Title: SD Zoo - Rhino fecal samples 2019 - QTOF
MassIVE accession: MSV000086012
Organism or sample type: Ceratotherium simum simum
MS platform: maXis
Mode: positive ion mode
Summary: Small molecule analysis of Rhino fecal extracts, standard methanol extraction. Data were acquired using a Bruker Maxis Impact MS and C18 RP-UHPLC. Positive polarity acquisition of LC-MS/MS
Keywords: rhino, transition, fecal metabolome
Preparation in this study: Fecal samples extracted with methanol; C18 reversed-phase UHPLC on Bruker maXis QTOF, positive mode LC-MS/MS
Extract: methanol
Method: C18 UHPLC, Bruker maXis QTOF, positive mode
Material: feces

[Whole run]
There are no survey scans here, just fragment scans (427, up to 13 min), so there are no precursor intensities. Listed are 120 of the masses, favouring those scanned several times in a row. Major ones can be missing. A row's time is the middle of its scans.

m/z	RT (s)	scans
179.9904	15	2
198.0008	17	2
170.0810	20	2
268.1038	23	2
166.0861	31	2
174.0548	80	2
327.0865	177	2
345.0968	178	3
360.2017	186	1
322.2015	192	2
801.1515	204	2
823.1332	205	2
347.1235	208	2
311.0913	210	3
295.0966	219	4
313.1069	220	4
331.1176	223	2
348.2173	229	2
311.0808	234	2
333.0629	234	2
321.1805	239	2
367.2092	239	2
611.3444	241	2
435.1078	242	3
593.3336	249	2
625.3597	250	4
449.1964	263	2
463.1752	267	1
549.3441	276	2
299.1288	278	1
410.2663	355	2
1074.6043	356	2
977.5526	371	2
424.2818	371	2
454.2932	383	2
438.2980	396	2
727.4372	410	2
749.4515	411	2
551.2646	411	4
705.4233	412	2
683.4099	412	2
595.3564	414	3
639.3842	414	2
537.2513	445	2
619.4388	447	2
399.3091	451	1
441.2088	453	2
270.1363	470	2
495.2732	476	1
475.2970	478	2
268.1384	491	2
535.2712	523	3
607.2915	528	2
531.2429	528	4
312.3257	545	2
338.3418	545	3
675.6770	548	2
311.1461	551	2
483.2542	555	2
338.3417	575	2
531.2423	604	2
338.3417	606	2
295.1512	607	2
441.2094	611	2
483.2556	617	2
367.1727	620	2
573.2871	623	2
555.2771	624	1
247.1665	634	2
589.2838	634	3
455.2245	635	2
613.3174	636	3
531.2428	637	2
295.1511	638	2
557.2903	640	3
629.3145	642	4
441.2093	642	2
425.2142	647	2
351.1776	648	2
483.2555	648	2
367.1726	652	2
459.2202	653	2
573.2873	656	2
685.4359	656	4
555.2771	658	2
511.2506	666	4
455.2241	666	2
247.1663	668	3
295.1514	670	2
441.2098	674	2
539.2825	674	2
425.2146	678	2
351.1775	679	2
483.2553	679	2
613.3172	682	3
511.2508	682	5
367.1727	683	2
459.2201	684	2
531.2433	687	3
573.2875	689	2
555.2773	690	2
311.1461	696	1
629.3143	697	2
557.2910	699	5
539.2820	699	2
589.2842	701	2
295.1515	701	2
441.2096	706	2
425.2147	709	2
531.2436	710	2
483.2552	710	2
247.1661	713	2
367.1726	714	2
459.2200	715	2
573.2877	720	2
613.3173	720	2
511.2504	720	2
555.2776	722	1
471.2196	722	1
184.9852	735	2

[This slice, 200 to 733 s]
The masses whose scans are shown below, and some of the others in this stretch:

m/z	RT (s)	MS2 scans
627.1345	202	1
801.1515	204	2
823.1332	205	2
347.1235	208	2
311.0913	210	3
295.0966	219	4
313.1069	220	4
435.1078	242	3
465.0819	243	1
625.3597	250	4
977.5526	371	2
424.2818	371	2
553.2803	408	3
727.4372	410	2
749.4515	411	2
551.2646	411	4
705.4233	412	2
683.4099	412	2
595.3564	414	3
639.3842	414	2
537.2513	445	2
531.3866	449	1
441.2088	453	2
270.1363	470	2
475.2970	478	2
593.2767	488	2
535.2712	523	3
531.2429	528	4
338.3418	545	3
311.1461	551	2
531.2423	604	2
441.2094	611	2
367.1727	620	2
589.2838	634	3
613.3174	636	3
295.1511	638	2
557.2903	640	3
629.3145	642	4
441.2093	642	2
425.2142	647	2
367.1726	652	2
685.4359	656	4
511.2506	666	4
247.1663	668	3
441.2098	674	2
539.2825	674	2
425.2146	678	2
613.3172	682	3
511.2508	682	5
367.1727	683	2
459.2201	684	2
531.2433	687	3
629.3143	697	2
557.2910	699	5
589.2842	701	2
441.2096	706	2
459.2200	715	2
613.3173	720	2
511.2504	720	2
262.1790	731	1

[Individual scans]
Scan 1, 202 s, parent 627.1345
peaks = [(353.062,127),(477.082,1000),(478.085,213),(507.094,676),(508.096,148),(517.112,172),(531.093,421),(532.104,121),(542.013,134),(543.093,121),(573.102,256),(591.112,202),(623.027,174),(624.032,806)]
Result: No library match. No confident formula. Neutral losses: 2 H2O to 591.112, 3 H2O to 573.102.

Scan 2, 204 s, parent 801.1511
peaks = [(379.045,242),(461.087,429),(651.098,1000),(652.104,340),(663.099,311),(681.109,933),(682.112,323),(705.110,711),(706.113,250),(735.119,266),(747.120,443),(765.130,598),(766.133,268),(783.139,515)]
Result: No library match. No confident formula. Neutral losses: H2O to 783.139, 2 H2O to 765.130, 3 H2O to 747.120.

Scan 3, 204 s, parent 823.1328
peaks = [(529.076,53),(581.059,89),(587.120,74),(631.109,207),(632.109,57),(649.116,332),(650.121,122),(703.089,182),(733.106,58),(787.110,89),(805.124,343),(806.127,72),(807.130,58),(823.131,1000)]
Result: Ion formula probably C36H32NaO21+.
Peak assignments: 823.131 C36H32NaO21+ (precursor) | 805.124 C36H30NaO20+

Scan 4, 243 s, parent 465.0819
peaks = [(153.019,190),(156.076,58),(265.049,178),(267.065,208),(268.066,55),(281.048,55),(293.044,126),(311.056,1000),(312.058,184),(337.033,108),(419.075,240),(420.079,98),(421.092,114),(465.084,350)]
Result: C24H17O10+; most likely C24H16O10 as [M+H]+. No structure assigned.
Peak assignments: 465.084 C24H17O10+ (precursor) | 421.092 C23H17O8+ | 419.075 C23H15O8+ | 311.056 C17H11O6+ | 293.044 C17H9O5+ | 267.065 C16H11O4+ | 265.049 C16H9O4+ | 153.019 C7H5O4+

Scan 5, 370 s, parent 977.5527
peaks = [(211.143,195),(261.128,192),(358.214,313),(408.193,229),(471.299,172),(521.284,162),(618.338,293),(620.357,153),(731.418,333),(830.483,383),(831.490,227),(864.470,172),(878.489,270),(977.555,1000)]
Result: Tentatively Cyclolinopeptide E, CCC(C)C1NC(=O)C(Cc2ccccc2)NC(=O)C(C(C)CC)NC(=O)C2CCCN2C(=O)C(Cc2ccccc2)NC(=O)C(C(C)C)NC(=O)C(C(C)CC)NC(=O)C(CC[S+](C)[O-])NC1=O or a related isomer (C51H76N8O9S, [M+H]+). Likely class: Carboxylic acids and derivatives. A better scan would help confirm this.
Peak assignments: 977.555 C51H77N8O9S+ (precursor) | 878.489 C46H68N7O8S+

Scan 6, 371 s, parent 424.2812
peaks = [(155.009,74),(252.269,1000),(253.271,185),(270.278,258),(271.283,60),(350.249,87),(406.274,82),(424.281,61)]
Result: C20H43NO6P+; most likely C20H42NO6P as [M+H]+. No structure assigned. Likely class: Glycerophospholipids.
Peak assignments: 424.281 C20H43NO6P+ (precursor) | 406.274 C20H41NO5P+ | 270.278 C17H36NO+ | 252.269 C17H34N+

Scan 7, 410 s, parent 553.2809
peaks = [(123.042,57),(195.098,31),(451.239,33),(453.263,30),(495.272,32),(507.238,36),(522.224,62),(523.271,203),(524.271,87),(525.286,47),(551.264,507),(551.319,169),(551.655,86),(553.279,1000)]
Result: Ion formula probably C30H42NaO8+. A better scan would help confirm this.

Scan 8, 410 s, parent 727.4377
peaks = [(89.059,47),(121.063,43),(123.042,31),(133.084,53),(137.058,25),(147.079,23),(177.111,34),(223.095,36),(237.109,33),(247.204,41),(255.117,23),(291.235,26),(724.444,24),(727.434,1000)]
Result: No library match. No confident formula. Fragments with one fitting formula: 89.059 C4H9O2+.

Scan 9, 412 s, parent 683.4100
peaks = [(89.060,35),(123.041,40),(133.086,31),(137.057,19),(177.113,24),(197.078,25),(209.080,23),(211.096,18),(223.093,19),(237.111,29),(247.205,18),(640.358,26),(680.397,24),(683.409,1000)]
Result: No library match. No confident formula. Fragments with one fitting formula: 89.060 C4H9O2+.

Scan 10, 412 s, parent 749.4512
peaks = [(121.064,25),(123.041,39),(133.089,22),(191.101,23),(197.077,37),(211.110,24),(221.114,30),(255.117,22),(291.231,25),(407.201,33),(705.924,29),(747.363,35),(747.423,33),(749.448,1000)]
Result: Ion formula probably C34H69O17+. A better scan would help confirm this.

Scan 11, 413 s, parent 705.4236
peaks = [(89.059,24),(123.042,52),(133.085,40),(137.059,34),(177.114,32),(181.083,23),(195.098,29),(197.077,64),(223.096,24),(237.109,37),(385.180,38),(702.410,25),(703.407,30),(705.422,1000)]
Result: Ion formula probably C32H65O16+. A better scan would help confirm this.

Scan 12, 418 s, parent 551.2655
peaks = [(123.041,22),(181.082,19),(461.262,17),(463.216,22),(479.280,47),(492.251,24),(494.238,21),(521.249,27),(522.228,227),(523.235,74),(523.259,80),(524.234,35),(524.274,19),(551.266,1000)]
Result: C33H35N4O4+; most likely C33H34N4O4 as [M+H]+. No structure assigned. Likely class: Tetrapyrroles and derivatives. A better scan would help confirm this.
Possible structures for C33H34N4O4 [M+H]+ (probability): CCCC1=C(C)c2cc3nc(cc4[nH]c(cc5[nH]c6c(c1n2)C(=O)OC(=O)c6c5C)C(CC)C4C)C(C(C)=O)=C3C: 0.12 | CCC1=C(C)C2=NC1=CC1=NC3=C(C(=O)OC(=O)C3=C1C)C1=NC(=CC3=NC(=C2)C(CC)=C3C)C(C)C1CCCO (in silico): 0.03 | other: 0.85
Peak assignments: 551.266 C33H35N4O4+ (precursor) | 523.235 C31H31N4O4+ | 479.280 C31H35N4O+ | 463.216 C29H27N4O2+ | 461.262 C32H33N2O+

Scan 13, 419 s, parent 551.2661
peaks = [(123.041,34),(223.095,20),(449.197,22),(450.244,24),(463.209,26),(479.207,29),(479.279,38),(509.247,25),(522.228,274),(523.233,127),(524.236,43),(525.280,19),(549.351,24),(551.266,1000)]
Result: C33H35N4O4+; most likely C33H34N4O4 as [M+H]+. No structure assigned. Likely class: Tetrapyrroles and derivatives. A better scan would help confirm this.
Possible structures for C33H34N4O4 [M+H]+ (probability): CCCC1=C(C)c2cc3nc(cc4[nH]c(cc5[nH]c6c(c1n2)C(=O)OC(=O)c6c5C)C(CC)C4C)C(C(C)=O)=C3C: 0.12 | CCC1=C(C)C2=NC1=CC1=NC3=C(C(=O)OC(=O)C3=C1C)C1=NC(=CC3=NC(=C2)C(CC)=C3C)C(C)C1CCCO (in silico): 0.03 | other: 0.85
Peak assignments: 551.266 C33H35N4O4+ (precursor) | 509.247 C32H33N2O4+ | 479.279 C31H35N4O+ | 479.207 C29H27N4O3+ | 463.209 C29H27N4O2+ | 450.244 C31H32NO2+ | 449.197 C28H25N4O2+

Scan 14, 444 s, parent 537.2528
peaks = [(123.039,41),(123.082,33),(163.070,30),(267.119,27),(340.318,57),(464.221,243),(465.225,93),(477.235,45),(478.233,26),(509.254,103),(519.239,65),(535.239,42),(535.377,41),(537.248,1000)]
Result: C32H33N4O4+; most likely C32H32N4O4 as [M+H]+. No structure assigned. A better scan would help confirm this.
Possible structures for C32H32N4O4 [M+H]+ (probability): C=Cc1c(C)c2cc3nc(cc4[nH]c(cc5nc(cc1[nH]2)C(C)=C5CC)c(C)c4C(=O)O)C(CCC(=O)O)=C3C: 0.08 | CCC1=C(C)C2=CC3=NC(=CC4=NC(=CC5=NC(=CC1=N2)C(C)=C5)C(C)=C4CCC(=O)O)C(CCC(=O)O)=C3C: 0.04 | other: 0.88
Peak assignments: 537.248 C32H33N4O4+ (precursor) | 519.239 C32H31N4O3+ | 509.254 C31H33N4O3+ | 464.221 C31H30NO3+ | 267.119 C21H15+ | 163.070 C5H11N2O4+

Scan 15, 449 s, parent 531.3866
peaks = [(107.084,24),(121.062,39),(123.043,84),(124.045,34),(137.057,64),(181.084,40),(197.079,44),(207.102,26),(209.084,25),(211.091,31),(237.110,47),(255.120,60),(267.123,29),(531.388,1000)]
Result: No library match. No confident formula.

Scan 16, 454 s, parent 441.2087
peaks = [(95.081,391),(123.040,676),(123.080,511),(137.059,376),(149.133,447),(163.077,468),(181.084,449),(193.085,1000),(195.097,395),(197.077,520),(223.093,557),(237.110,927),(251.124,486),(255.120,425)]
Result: C20H34NaO9+; most likely C20H34O9 as [M+Na]+. No structure assigned. A better scan would help confirm this.
Peak assignments: 251.124 C12H20NaO4+ | 223.093 C10H16NaO4+ | 149.133 C11H17+ | 123.080 C8H11O+

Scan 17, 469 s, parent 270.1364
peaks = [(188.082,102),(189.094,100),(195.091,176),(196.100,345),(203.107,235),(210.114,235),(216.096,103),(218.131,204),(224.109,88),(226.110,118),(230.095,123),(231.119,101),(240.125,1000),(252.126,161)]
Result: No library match. Tentative formulas, best first: C12H21N3O2P+ 0.09. Neutral losses: H2O to 252.126, CH2O to 240.125, C2H4O2 to 210.114.

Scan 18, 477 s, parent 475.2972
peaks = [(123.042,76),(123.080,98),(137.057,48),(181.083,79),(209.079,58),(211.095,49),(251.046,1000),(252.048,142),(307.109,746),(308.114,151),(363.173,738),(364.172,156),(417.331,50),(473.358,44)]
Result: C28H44O4P+; most likely C28H43O4P as [M+H]+. No structure assigned. Likely class: Organic phosphoric acids and derivatives.
Peak assignments: 363.173 C20H28O4P+ | 307.109 C16H20O4P+ | 251.046 C12H12O4P+ | 123.080 C8H11O+

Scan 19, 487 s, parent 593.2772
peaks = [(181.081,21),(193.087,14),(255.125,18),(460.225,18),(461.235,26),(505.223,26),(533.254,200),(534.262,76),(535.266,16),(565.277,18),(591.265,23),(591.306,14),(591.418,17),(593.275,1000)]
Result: Ion formula probably C35H37N4O5+.
Peak assignments: 593.275 C35H37N4O5+ (precursor) | 565.277 C34H37N4O4+ | 533.254 C33H33N4O3+ | 505.223 C31H29N4O3+ | 461.235 C30H29N4O+

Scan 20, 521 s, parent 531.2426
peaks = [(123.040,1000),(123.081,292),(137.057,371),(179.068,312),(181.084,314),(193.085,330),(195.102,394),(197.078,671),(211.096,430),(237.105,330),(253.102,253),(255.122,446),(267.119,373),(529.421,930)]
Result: Ion formula probably C25H39O12+. A better scan would help confirm this.

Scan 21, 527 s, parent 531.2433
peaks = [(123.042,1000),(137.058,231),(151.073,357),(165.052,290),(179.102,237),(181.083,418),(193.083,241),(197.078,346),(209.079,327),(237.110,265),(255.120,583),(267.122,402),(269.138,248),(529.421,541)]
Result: Ion formula probably C25H39O12+. A better scan would help confirm this. Some main peaks are unassigned, so the spectrum may be mixed.

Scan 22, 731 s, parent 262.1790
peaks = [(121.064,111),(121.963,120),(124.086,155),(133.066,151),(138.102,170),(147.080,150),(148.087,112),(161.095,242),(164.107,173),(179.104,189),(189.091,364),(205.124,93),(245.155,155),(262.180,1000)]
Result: Ion formula probably C16H24NO2+.

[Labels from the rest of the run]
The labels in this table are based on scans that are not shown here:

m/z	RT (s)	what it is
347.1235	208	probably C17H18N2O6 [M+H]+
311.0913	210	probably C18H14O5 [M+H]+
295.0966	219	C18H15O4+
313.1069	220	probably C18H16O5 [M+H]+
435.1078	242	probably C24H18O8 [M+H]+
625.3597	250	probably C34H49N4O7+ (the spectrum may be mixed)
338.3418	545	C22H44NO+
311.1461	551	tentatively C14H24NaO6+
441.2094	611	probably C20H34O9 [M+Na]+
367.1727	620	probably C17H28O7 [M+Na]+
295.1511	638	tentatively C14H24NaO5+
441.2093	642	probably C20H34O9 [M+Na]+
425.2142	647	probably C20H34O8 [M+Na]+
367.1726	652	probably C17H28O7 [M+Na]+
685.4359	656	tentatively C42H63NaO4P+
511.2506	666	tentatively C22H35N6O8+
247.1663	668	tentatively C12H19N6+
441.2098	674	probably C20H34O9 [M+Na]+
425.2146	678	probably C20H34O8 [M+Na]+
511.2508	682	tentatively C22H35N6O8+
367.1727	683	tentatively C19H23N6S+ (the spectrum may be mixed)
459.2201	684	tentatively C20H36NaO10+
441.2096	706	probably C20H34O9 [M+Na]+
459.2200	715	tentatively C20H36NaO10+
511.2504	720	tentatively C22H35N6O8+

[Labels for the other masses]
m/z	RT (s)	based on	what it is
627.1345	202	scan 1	unassigned
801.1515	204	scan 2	unassigned
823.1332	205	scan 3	tentatively C36H32NaO21+
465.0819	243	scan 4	probably C24H16O10 [M+H]+
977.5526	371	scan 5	tentatively Cyclolinopeptide E or an isomer, C51H76N8O9S [M+H]+
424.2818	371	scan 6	probably C20H42NO6P [M+H]+
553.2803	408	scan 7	tentatively C30H42NaO8+
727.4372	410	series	likely an ethoxylated polymer, one of a series with steps of C2H4O
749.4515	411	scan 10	tentatively C34H69O17+, in a PEG-type series, so probably a contaminant
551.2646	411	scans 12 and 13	probably C33H34N4O4 [M+H]+
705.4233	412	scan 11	tentatively C32H65O16+, in a PEG-type series, so probably a contaminant
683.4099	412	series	likely an ethoxylated polymer, one of a series with steps of C2H4O
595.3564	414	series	likely an ethoxylated polymer, one of a series with steps of C2H4O
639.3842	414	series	likely an ethoxylated polymer, one of a series with steps of C2H4O
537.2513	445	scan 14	probably C32H32N4O4 [M+H]+
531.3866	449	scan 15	unassigned
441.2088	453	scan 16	probably C20H34O9 [M+Na]+
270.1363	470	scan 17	unassigned
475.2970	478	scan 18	probably C28H43O4P [M+H]+
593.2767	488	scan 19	tentatively C35H37N4O5+
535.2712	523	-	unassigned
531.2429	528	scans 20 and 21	tentatively C25H39O12+
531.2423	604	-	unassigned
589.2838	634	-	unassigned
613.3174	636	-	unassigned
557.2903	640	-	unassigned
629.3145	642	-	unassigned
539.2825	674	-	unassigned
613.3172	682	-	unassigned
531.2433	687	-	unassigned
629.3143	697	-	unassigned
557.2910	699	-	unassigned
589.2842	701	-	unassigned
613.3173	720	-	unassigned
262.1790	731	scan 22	tentatively C16H24NO2+